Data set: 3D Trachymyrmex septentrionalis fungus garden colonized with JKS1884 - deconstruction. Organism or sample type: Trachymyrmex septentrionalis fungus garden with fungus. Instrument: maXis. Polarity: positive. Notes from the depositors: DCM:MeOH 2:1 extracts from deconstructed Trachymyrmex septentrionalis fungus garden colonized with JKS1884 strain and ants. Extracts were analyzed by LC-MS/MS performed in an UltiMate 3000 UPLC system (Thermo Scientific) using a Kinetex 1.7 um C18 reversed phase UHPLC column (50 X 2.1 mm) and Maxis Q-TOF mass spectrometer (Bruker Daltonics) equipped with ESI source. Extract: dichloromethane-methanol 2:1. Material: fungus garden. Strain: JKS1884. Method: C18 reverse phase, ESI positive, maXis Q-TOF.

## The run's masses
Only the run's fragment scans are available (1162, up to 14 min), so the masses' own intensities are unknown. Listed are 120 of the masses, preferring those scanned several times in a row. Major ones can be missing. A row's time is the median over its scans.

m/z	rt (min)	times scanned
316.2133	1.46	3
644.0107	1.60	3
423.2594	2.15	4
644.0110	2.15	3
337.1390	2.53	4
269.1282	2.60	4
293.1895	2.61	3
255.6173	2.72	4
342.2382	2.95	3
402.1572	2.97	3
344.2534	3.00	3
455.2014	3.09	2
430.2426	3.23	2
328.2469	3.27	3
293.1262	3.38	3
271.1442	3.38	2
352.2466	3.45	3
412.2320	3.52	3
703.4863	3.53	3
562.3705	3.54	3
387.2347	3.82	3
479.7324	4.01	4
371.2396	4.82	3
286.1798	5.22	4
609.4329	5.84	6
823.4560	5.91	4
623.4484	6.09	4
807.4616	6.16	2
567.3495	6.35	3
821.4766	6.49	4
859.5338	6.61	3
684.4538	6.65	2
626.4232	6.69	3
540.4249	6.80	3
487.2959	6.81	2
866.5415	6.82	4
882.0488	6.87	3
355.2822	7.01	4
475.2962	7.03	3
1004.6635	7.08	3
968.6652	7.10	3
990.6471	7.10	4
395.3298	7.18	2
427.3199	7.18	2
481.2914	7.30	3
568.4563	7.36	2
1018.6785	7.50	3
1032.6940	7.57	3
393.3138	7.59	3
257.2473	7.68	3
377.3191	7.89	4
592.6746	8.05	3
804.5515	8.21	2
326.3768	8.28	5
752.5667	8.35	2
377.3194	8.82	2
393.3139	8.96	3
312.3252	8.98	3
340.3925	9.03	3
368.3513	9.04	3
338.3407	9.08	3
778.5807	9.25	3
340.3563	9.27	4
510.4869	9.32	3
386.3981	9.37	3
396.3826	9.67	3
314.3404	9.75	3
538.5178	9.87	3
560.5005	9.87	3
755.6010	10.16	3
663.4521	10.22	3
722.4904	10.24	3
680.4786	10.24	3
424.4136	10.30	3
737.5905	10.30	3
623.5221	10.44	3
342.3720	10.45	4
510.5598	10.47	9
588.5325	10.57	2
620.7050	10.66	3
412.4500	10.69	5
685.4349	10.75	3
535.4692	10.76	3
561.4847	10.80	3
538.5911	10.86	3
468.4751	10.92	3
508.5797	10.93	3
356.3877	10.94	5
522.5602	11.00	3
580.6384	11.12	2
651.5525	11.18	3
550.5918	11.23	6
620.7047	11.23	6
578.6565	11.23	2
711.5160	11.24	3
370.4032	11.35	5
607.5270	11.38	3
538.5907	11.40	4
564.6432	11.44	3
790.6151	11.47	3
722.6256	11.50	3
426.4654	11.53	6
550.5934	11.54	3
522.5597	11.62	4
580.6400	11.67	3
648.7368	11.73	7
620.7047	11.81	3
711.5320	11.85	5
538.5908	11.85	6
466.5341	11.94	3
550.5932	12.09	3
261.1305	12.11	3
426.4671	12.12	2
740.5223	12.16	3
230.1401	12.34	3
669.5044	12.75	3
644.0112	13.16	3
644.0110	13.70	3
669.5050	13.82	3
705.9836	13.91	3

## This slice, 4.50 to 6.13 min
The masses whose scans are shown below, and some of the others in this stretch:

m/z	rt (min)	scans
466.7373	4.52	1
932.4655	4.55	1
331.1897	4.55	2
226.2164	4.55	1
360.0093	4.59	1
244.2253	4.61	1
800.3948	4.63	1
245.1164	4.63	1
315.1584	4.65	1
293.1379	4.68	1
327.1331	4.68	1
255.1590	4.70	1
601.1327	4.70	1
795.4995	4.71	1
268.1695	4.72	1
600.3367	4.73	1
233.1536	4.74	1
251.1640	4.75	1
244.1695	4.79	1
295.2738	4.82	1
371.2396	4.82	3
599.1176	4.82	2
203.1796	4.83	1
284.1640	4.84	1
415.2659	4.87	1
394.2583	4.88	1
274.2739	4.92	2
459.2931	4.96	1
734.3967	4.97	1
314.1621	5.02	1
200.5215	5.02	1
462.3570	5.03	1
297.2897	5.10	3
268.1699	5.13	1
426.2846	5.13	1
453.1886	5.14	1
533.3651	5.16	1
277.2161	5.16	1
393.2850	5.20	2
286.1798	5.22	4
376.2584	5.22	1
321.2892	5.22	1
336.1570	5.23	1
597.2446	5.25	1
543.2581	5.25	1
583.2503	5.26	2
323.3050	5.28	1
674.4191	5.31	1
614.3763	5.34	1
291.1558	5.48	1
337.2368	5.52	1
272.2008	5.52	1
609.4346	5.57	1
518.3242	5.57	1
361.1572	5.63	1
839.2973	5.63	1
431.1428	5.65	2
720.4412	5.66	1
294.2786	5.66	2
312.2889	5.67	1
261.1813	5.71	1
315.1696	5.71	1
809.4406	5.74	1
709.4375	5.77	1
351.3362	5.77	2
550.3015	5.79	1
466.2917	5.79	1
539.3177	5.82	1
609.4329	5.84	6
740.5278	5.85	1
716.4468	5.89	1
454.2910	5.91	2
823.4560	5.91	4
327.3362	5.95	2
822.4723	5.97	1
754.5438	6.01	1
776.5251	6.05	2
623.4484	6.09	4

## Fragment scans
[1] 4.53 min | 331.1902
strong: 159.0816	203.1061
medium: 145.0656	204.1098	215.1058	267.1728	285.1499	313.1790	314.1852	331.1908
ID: Mass differences fit H2O to 313.1790, C2H6O to 285.1499. Likely 15-Hydroxy-7-oxodehydroabietic acid, CC(C)(O)c1ccc2c(c1)C(=O)CC1C(C)(C(=O)O)CCCC21C or a close isomer (C20H26O4, [M+H]+). Confidence 0.74. Class: Prenol lipids.
Structure candidates for C20H26O4 [M+H]+, most likely first: 15-Hydroxy-7-oxodehydroabietic acid, CC(C)(O)c1ccc2c(c1)C(=O)CC1C(C)(C(=O)O)CCCC21C (46%); CC(CO)c1ccc2c(c1)C(=O)CC1C(C)(C(=O)O)CCCC21C (in silico) (3%); none of these (51%)

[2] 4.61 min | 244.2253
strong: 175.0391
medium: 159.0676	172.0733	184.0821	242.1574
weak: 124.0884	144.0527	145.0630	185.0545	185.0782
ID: Best ion formula, uncertain: C14H30NO2+. This scan alone may not settle the call. Some main peaks are unassigned, so the spectrum may be mixed.

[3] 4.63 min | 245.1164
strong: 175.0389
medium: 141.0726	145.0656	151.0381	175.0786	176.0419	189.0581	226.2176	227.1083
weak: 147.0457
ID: Composition C15H17O3+; not identified further. Confidence 0.93.

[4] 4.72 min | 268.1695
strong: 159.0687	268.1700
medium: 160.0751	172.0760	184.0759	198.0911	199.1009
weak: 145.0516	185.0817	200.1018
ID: Ion C18H22NO+, likely [M+H]+ of C18H21NO; structure open. Confidence 0.93. Class: Quinolines and derivatives.

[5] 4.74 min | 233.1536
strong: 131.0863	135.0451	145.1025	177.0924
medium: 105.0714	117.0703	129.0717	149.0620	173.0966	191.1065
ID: Composition C15H21O2+; not identified further. This ion alone may not settle the call. Confidence 0.95.

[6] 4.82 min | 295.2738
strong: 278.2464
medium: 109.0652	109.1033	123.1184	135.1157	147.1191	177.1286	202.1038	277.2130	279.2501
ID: A weak lead: FA 14:2 amide of putrescine, C18H34N2O, [M+H]+.

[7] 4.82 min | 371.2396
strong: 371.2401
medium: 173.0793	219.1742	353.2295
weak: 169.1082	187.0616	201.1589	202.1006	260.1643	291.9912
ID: Mass differences fit H2O to 353.2295. Small ions: 169.1082 C7H13N4O+. Formula candidates: C16H31N6O4+, score 0.09. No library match.

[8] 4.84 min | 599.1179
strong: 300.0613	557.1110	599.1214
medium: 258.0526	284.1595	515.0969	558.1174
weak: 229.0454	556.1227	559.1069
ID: Best ion formula, uncertain: C32H23O12+. Confidence 0.82.

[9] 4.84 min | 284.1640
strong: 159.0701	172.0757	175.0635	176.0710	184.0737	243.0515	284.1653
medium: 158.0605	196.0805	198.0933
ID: Formula: undetermined. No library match.

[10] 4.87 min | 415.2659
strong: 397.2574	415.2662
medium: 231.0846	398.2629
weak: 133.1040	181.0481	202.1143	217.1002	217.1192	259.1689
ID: Ion C20H40NaO7+, likely [M+Na]+ of C20H40O7; structure open. Confidence 0.91.

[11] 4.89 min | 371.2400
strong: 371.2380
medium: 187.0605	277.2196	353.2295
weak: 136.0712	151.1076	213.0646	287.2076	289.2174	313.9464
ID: Mass differences fit H2O to 353.2295. Small ions: 151.1076 C5H15N2O3+. Formula: undetermined. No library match.

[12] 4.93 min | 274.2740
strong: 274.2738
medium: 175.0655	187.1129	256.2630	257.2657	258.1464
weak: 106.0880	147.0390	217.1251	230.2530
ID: Mass differences fit H2O to 256.2630. Composition C16H36NO2+; not identified further.

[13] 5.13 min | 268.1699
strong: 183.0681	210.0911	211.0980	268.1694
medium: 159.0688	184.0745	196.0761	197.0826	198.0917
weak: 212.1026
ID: Formula candidates: C18H22NO+, score 0.83. The first would be C18H21NO as [M+H]+. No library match.

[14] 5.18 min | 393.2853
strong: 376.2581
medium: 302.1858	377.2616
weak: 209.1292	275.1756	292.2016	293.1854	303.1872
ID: Mass differences fit NH3 to 376.2581. [M+NH4]+ of C21H33N3O3; best candidate, uncertain: CC(C)(C)C(=O)Nc1cc(NC(=O)C(C)(C)C)cc(NC(=O)C(C)(C)C)c1. Confidence 0.67. Class: Benzene and substituted derivatives.
Structure candidates for C21H33N3O3 [M+NH4]+, most likely first: CC(C)(C)C(=O)Nc1cc(NC(=O)C(C)(C)C)cc(NC(=O)C(C)(C)C)c1 (67%); N-[3,5-bis(2-methylbutanoylamino)phenyl]-2-methylbutanamide, CCC(C)C(=O)Nc1cc(NC(=O)C(C)CC)cc(NC(=O)C(C)CC)c1 (5%); none of these (28%)

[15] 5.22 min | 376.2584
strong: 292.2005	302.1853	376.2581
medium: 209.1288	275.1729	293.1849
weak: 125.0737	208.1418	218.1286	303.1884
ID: Appears at about the same time as scan 14, and together they fit one molecule, C21H33N3O3, as [M+NH4]+ there and [M+H]+ here. [M+H]+ of C21H33N3O3; best candidate, uncertain: CC(C)(C)C(=O)Nc1cc(NC(=O)C(C)(C)C)cc(NC(=O)C(C)(C)C)c1. Confidence 0.70. Class: Benzene and substituted derivatives.
Structure candidates for C21H33N3O3 [M+H]+, most likely first: CC(C)(C)C(=O)Nc1cc(NC(=O)C(C)(C)C)cc(NC(=O)C(C)(C)C)c1 (70%); none of these (30%)

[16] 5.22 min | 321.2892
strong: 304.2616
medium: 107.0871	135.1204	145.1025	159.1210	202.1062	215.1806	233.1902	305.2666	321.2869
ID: Best ion formula, uncertain: C20H37N2O+.

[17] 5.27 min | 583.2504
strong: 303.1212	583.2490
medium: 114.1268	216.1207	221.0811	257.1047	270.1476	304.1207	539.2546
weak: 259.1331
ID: Best ion formula, uncertain: C30H40NaO10+. This scan alone may not settle the call. Confidence 0.87.

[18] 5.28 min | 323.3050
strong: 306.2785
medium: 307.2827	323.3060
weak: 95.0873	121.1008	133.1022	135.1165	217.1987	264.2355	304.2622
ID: Mass differences fit NH3 to 306.2785. A weak lead: FA 16:2 amide of putrescine, C20H38N2O, [M+H]+. Confidence 0.75.

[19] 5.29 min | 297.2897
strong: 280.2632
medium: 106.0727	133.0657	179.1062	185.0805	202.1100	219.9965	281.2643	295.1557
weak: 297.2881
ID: Mass differences fit NH3 to 280.2632. A weak lead: FA 14:1 amide of putrescine, C18H36N2O, [M+H]+. Some main peaks are unassigned, so the spectrum may be mixed.

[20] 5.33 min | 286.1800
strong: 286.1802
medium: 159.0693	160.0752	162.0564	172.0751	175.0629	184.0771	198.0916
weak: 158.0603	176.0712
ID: Formula: undetermined. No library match.

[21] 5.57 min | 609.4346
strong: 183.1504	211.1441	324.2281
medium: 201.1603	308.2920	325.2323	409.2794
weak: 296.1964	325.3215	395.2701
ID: Ion C31H57N6O6+, likely [M+H]+ of C31H56N6O6; structure open. Confidence 0.78.
Structure candidates for C31H56N6O6 [M+H]+, most likely first: CCC(C)C(NC(=O)C1CCCN1)C(=O)NC(CC(C)C)C(=O)NC(C)(C)C(=O)N1CCCC1C(=O)NC(CO)C(C)C (12%); none of these (88%)

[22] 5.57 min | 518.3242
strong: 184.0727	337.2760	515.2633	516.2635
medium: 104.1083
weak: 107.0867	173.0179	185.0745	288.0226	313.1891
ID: Level 3: LPC 18:3 | C26H48NO7P | [M+H]+. Double-bond position and branching are not determined.

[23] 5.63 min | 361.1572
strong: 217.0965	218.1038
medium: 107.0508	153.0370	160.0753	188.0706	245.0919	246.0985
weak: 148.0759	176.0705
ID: [M+H]+ of Fusaperazine E (C19H24N2O3S); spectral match. CSC1C(=O)N(C)C(=Cc2ccc(OCC=C(C)C)cc2)C(=O)N1C

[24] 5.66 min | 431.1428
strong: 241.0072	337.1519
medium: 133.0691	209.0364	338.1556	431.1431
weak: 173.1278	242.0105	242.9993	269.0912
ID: [M+Na]+ of C20H28N2O3S2; a weak lead is bis(methylthio)silvatin, CSC1C(=O)N(C)C(Cc2ccc(OCC=C(C)C)cc2)(SC)C(=O)N1C or something close to it. Confidence 0.63.

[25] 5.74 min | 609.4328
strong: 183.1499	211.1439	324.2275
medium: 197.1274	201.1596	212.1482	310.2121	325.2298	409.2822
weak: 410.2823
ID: Ion C31H57N6O6+, likely [M+H]+ of C31H56N6O6; structure open. Confidence 0.82.
Structure candidates for C31H56N6O6 [M+H]+, most likely first: CCC(C)C(NC(=O)C1CCCN1)C(=O)NC(CC(C)C)C(=O)NC(C)(C)C(=O)N1CCCC1C(=O)NC(CO)C(C)C (13%); none of these (87%)

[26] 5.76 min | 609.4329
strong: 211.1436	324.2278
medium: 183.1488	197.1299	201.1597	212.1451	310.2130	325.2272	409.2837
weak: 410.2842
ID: Ion C31H57N6O6+, likely [M+H]+ of C31H56N6O6; structure open. Confidence 0.82.
Structure candidates for C31H56N6O6 [M+H]+, most likely first: CCC(C)C(NC(=O)C1CCCN1)C(=O)NC(CC(C)C)C(=O)NC(C)(C)C(=O)N1CCCC1C(=O)NC(CO)C(C)C (13%); none of these (87%)

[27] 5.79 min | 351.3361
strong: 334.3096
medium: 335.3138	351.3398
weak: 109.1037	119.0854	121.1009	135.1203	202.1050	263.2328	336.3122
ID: Mass differences fit NH3 to 334.3096. A weak lead: FA 18:2 amide of putrescine, C22H42N2O, [M+H]+. Confidence 0.75.

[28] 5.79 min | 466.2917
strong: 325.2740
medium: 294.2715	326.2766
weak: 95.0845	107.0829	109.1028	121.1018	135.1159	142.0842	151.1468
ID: Lipid: LPE 17:1 (C22H44NO7P, [M+H]+).

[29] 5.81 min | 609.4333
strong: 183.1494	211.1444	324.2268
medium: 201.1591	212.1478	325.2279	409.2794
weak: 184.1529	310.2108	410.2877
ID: Ion C31H57N6O6+, likely [M+H]+ of C31H56N6O6; structure open. Confidence 0.82.
Structure candidates for C31H56N6O6 [M+H]+, most likely first: CCC(C)C(NC(=O)C1CCCN1)C(=O)NC(CC(C)C)C(=O)NC(C)(C)C(=O)N1CCCC1C(=O)NC(CO)C(C)C (13%); none of these (87%)

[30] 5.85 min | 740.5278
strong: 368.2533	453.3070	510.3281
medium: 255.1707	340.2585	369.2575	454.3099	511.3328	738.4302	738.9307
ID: Ion C37H70N7O8+, likely [M+H]+ of C37H69N7O8; structure open. Confidence 0.91. Class: Polypeptides.

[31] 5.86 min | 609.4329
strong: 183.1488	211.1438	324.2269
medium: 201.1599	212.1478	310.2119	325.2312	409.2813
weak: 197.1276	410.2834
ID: Ion C31H57N6O6+, likely [M+H]+ of C31H56N6O6; structure open. Confidence 0.82.
Structure candidates for C31H56N6O6 [M+H]+, most likely first: CCC(C)C(NC(=O)C1CCCN1)C(=O)NC(CC(C)C)C(=O)NC(C)(C)C(=O)N1CCCC1C(=O)NC(CO)C(C)C (13%); none of these (87%)

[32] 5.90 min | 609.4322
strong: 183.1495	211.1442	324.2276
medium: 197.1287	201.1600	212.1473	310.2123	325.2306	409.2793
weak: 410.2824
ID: Ion C31H57N6O6+, likely [M+H]+ of C31H56N6O6; structure open. Confidence 0.82.
Structure candidates for C31H56N6O6 [M+H]+, most likely first: CCC(C)C(NC(=O)C1CCCN1)C(=O)NC(CC(C)C)C(=O)NC(C)(C)C(=O)N1CCCC1C(=O)NC(CO)C(C)C (13%); none of these (87%)

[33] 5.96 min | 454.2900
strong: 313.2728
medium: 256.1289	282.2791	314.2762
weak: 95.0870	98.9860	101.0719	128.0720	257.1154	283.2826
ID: lysophosphatidylethanolamine; LPE 16:0; C21H44NO7P; [M+H]+.

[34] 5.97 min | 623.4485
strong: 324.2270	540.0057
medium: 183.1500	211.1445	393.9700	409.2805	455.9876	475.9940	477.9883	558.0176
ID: Best ion formula, uncertain: C32H59N6O6+.

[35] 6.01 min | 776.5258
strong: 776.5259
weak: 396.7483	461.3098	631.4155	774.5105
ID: Best ion formula, uncertain: C38H71N7NaO8+. This ion alone may not settle the call.

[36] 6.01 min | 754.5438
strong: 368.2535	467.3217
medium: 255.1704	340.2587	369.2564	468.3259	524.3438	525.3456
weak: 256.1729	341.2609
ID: [M+H]+ of C38H71N7O8; a weak lead is Hypocrin NPDG C, CCCCCCCC(=O)NC(C)(C)C(=O)NCC(=O)NC(CC(C)C)C(=O)NC(C)(C)C(=O)NCC(=O)NC(C(=O)NC(CO)CC(C)C)C(C)CC or something close to it. Confidence 0.52. Class: Polypeptides.

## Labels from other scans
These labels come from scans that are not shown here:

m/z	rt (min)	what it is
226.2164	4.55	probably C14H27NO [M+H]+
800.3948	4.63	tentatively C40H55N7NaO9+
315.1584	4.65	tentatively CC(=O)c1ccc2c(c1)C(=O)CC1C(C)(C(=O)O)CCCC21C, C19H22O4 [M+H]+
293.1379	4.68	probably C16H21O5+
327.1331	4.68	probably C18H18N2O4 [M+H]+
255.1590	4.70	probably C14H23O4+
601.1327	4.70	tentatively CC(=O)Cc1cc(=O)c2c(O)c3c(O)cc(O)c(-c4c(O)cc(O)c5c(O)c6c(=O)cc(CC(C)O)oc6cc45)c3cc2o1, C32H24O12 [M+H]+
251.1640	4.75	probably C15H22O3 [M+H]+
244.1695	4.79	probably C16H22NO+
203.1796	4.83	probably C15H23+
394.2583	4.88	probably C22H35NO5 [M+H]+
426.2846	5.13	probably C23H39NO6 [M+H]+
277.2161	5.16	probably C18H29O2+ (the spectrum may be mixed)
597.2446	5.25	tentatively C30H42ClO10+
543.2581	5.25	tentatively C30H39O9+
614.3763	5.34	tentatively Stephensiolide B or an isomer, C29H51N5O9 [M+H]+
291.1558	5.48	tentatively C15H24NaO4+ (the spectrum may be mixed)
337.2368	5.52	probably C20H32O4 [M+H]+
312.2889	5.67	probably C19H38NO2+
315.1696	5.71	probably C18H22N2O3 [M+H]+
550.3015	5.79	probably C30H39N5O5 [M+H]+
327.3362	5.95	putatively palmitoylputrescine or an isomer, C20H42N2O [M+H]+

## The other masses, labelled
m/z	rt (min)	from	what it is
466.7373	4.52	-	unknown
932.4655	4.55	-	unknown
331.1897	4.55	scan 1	likely 15-Hydroxy-7-oxodehydroabietic acid or an isomer, C20H26O4 [M+H]+
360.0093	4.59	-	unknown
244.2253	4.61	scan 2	tentatively C14H30NO2+ (the spectrum may be mixed)
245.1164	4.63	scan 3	C15H17O3+
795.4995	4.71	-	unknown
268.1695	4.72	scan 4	probably C18H21NO [M+H]+
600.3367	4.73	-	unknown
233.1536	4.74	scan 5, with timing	probably [M+H-H2O]+ of the molecule that gives 251.1640 (C15H22O3)
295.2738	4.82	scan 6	tentatively FA 14:2 amide of putrescine, C18H34N2O [M+H]+
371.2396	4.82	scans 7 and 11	unknown
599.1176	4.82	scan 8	tentatively C32H23O12+
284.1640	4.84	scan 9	unknown
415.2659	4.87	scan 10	probably C20H40O7 [M+Na]+
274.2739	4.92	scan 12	probably C16H36NO2+
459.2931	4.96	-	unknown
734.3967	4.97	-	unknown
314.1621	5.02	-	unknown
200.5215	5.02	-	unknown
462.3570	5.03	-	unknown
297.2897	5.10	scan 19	tentatively FA 14:1 amide of putrescine, C18H36N2O [M+H]+ (the spectrum may be mixed)
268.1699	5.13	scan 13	unknown
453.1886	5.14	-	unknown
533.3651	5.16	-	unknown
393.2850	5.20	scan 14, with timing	probably [M+NH4]+ of the molecule that gives 376.2584 (C21H33N3O3), usually a lab contaminant
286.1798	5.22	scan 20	unknown
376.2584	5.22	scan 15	tentatively CC(C)(C)C(=O)Nc1cc(NC(=O)C(C)(C)C)cc(NC(=O)C(C)(C)C)c1, C21H33N3O3 [M+H]+, usually a lab contaminant
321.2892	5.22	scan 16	tentatively C20H37N2O+
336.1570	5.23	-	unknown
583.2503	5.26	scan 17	tentatively C30H40NaO10+
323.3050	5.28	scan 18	tentatively FA 16:2 amide of putrescine, C20H38N2O [M+H]+
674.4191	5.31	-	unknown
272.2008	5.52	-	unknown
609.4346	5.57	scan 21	probably C31H56N6O6 [M+H]+
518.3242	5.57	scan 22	LPC 18:3, C26H48NO7P [M+H]+
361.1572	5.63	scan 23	putatively Fusaperazine E, C19H24N2O3S [M+H]+
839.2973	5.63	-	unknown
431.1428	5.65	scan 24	tentatively bis(methylthio)silvatin or an isomer, C20H28N2O3S2 [M+Na]+
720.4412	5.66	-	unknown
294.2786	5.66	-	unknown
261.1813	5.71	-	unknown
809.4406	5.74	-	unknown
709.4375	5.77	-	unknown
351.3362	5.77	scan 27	tentatively FA 18:2 amide of putrescine, C22H42N2O [M+H]+
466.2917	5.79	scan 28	LPE 17:1, C22H44NO7P [M+H]+
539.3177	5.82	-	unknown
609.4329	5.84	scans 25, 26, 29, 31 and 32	probably C31H56N6O6 [M+H]+
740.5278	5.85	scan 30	probably C37H69N7O8 [M+H]+
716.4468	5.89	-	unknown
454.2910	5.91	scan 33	LPE 16:0, C21H44NO7P [M+H]+
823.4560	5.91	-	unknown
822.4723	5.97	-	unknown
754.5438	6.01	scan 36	tentatively Hypocrin NPDG C or an isomer, C38H71N7O8 [M+H]+
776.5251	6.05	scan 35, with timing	probably [M+Na]+ of the molecule that gives 754.5438 (tentatively Hypocrin NPDG C or an isomer)
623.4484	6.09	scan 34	tentatively C32H59N6O6+

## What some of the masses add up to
- At 4.75 min, 2 masses probably come from one molecule, C15H22O3: 251.1640 [M+H]+ and 233.1536 [M+H-H2O]+.
- At 5.22 min, 2 masses probably come from one molecule, tentatively CC(C)(C)C(=O)Nc1cc(NC(=O)C(C)(C)C)cc(NC(=O)C(C)(C)C)c1 (C21H33N3O3), usually a lab contaminant: 376.2584 [M+H]+ and 393.2850 [M+NH4]+.
- At 6.01 min, 2 masses probably come from one molecule, tentatively Hypocrin NPDG C or an isomer (C38H71N7O8): 754.5438 [M+H]+ and 776.5251 [M+Na]+.